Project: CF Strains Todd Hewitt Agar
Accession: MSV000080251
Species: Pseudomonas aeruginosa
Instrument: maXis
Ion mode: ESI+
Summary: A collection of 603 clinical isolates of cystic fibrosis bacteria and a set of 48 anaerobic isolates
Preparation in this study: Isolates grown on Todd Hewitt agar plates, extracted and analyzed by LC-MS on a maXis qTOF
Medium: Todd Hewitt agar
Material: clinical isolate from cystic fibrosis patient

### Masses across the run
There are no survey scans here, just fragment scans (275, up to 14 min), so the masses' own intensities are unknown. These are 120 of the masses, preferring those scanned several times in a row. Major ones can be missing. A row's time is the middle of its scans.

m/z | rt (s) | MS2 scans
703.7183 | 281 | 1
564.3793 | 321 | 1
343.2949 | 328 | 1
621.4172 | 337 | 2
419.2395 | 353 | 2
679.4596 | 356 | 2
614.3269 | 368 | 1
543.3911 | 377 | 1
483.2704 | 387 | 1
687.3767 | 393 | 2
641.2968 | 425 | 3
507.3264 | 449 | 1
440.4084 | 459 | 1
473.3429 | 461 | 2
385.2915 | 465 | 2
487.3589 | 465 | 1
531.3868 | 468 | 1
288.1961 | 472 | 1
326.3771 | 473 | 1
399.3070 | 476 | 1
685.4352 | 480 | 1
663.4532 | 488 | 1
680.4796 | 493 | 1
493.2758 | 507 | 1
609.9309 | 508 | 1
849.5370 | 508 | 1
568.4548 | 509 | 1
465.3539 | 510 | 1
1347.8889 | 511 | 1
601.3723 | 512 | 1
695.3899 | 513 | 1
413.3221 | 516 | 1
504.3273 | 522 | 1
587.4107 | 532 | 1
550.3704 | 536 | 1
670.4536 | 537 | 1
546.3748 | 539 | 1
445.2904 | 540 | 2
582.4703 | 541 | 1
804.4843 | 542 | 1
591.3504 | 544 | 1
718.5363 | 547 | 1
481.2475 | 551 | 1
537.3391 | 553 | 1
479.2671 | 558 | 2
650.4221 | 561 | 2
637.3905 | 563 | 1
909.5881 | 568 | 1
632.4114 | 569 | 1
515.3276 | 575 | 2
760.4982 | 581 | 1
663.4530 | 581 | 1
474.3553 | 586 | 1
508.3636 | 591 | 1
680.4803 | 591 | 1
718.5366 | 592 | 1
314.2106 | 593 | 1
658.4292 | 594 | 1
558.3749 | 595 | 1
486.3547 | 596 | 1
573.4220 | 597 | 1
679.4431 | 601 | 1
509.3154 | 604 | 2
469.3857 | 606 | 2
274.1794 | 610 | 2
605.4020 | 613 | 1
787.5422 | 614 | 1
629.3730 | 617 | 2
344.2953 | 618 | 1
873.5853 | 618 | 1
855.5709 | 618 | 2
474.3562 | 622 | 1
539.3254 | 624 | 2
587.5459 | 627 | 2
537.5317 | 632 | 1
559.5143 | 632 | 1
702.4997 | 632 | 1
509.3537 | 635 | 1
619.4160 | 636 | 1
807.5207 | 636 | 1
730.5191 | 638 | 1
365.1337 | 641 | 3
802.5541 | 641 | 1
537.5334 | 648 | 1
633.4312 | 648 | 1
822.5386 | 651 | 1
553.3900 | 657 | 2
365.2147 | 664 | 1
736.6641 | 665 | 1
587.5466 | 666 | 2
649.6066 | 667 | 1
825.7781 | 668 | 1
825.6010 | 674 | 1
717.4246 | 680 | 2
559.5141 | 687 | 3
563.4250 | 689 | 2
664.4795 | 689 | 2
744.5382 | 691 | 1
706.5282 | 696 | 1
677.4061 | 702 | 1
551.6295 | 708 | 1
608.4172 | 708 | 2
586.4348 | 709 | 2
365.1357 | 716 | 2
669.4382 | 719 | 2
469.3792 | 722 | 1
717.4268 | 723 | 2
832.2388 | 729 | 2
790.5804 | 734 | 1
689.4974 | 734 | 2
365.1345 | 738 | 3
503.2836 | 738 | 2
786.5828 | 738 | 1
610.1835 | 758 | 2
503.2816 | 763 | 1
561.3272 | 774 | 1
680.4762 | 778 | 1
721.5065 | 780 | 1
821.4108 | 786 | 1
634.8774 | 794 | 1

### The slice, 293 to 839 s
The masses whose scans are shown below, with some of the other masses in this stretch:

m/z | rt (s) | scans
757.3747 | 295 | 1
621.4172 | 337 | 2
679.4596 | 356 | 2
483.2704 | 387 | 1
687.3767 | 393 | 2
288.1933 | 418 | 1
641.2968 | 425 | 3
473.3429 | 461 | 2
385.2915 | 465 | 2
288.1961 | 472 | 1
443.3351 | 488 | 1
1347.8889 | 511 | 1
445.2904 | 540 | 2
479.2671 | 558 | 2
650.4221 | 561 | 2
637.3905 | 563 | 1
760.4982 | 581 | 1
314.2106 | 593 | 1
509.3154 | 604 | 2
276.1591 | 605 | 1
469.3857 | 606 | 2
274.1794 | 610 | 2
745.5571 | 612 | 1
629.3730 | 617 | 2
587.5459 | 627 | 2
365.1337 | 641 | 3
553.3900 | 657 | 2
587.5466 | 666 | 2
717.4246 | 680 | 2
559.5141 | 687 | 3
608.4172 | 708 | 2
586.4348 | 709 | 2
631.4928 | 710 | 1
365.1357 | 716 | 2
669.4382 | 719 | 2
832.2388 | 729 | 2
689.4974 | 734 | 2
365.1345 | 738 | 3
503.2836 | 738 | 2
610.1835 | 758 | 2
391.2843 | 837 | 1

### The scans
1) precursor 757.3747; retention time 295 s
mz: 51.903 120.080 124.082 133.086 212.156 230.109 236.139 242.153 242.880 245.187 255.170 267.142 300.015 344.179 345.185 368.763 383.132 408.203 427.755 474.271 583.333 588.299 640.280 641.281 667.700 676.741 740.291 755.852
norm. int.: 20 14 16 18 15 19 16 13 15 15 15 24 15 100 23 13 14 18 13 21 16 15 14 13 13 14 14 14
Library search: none. Formula: undetermined. Fragments with one fitting formula: 120.080 C8H10N+.

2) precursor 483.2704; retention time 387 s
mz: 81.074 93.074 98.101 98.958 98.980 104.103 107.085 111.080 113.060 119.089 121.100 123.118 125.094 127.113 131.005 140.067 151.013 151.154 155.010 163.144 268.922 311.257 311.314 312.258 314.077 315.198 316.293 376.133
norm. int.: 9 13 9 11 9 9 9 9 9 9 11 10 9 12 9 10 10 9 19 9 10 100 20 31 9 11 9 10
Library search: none. Formula: undetermined. Fragments with one fitting formula: 127.113 C8H15O+, 113.060 C6H9O2+.

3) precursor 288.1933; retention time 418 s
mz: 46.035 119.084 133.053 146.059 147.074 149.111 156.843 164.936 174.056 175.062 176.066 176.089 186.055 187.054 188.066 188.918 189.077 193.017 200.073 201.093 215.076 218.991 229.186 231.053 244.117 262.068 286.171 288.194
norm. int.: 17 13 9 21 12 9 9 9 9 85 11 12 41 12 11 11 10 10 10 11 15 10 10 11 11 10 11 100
Ion formula probably C18H26NO2+. A better scan would help confirm this.

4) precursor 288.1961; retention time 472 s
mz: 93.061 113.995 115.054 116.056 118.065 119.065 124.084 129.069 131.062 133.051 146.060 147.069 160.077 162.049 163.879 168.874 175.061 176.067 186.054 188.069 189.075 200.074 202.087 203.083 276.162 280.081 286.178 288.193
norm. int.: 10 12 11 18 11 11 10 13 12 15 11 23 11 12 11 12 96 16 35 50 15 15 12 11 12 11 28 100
Ion formula C18H26NO2+; adduct and structure open.

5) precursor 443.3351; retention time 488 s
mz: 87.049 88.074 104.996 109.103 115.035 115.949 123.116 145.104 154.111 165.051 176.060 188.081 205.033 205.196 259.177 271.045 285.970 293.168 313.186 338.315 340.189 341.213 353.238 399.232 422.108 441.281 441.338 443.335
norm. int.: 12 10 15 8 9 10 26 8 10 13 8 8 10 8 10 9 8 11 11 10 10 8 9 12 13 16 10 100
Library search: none. Formula: undetermined. Fragments with one fitting formula: 123.116 C9H15+, 88.074 C4H10NO+.

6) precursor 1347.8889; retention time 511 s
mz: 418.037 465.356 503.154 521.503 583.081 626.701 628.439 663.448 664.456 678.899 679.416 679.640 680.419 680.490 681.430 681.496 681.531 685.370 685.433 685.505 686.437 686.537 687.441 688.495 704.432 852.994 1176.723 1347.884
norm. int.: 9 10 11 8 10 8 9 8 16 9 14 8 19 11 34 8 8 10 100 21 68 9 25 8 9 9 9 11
Ion formula probably C84H126NaO8P2+. Another ion of the same compound would help confirm this. Much of the strong signal is not assigned to this ion.

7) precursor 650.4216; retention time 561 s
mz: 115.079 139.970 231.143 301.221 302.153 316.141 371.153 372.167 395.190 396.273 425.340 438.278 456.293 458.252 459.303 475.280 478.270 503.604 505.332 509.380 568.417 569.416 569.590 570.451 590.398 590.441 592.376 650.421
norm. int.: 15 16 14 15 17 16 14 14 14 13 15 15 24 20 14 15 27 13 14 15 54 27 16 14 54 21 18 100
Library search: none. Formula: undetermined. Neutral losses: C2H4O2 to 590.398, HPO3 to 570.451.

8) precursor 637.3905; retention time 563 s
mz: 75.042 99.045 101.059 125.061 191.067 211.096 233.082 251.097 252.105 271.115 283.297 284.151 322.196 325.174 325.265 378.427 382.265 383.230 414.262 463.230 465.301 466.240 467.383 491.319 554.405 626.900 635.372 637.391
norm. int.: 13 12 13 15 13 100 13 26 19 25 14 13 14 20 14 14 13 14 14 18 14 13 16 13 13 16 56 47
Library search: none. Formula: undetermined. Fragments with one fitting formula: 125.061 C7H9O2+, 99.045 C5H7O2+.

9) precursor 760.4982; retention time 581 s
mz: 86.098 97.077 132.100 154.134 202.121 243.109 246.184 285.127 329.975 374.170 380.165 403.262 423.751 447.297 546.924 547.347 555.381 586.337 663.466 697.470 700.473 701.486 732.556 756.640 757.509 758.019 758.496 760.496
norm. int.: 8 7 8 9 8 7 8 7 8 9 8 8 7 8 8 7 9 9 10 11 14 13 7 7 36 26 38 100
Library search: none. Formula: undetermined. Neutral losses: C2H4O2 to 700.473. Fragments with one fitting formula: 97.077 C5H9N2+.

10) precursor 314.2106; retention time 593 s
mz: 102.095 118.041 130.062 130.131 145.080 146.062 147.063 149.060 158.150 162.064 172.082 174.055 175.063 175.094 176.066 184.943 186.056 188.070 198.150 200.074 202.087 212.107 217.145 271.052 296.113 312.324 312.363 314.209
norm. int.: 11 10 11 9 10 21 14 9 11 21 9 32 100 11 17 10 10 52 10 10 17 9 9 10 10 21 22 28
C20H28NO2+; most likely C20H27NO2 as [M+H]+. No structure assigned. Estimated probability 0.84. Likely class: Quinolines and derivatives.
Chance of each structure for C20H27NO2 [M+H]+:
0.14 1-hydroxy-2-[(Z)-undec-4-enyl]quinolin-4-one, CCCCCCC=CCCCc1cc(=O)c2ccccc2n1O
0.86 something else
Fragment ions:
149.060 C9H9O2+
174.055 C10H8NO2+
186.056 C11H8NO2+
188.070 C11H10NO2+
198.150 C11H20NO2+
202.087 C12H12NO2+
212.107 C14H14NO+
314.209 C20H28NO2+ precursor

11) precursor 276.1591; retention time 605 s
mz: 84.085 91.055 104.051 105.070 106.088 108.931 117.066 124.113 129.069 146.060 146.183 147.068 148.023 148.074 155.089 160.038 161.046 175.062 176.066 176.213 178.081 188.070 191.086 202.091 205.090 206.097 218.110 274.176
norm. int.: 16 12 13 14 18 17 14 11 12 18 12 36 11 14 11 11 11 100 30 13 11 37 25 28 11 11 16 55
C16H22NO3+; most likely C16H21NO3 as [M+H]+. No structure assigned.

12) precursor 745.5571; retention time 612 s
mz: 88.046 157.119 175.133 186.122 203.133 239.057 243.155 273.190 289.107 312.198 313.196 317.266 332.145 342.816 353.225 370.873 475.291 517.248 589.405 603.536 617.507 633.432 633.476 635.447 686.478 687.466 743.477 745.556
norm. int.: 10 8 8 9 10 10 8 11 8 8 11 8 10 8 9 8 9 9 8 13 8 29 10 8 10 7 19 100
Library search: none. Formula: undetermined. Neutral losses: C3H9N to 686.478.

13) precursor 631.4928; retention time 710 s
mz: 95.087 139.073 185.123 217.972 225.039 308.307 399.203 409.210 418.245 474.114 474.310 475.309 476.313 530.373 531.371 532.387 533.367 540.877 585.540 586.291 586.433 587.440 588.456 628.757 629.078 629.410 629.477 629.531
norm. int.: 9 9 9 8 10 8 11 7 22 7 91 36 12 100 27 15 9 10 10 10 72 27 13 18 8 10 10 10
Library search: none. Formula: undetermined. Neutral losses: C2H7N to 586.433. Fragments with one fitting formula: 95.087 C7H11+.

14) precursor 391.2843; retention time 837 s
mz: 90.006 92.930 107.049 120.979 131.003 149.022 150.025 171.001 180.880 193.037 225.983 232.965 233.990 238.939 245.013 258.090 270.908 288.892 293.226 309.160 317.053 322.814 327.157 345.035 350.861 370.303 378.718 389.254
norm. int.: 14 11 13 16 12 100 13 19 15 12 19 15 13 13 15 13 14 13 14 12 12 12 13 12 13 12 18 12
Ion formula C24H39O4+; adduct and structure open. Much of the strong signal is not assigned to this ion.

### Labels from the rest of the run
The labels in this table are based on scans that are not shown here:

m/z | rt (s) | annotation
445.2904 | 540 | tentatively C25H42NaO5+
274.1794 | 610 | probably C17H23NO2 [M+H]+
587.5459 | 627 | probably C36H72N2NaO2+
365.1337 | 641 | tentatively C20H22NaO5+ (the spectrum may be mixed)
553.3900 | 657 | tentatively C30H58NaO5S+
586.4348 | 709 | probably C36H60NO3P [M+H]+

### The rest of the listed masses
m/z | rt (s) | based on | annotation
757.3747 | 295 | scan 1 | not assigned
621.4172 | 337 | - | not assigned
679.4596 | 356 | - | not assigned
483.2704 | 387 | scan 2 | not assigned
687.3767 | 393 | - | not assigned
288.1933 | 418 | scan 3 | tentatively C18H26NO2+
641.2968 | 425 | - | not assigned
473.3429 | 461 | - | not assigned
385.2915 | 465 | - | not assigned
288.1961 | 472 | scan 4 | probably C18H26NO2+
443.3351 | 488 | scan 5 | not assigned
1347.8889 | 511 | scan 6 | tentatively C84H126NaO8P2+ (the spectrum may be mixed)
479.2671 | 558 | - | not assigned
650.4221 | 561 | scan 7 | not assigned
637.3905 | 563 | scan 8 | not assigned
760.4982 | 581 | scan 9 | not assigned
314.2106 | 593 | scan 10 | probably C20H27NO2 [M+H]+
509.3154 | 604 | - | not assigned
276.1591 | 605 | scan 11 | probably C16H21NO3 [M+H]+
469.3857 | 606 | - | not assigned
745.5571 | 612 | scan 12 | not assigned
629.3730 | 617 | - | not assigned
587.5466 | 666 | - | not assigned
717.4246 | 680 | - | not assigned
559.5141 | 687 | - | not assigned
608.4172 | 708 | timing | probably [M+Na]+ of the molecule that gives 586.4348 (C36H60NO3P)
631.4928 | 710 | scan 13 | not assigned
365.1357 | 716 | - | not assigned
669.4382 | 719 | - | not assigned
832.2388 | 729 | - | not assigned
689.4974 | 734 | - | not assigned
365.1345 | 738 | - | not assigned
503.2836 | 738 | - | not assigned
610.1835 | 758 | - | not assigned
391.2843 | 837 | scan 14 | probably C24H39O4+ (the spectrum may be mixed)

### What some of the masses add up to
- At 709 s, 2 masses probably come from one molecule, C36H60NO3P: 586.4348 [M+H]+ and 608.4172 [M+Na]+.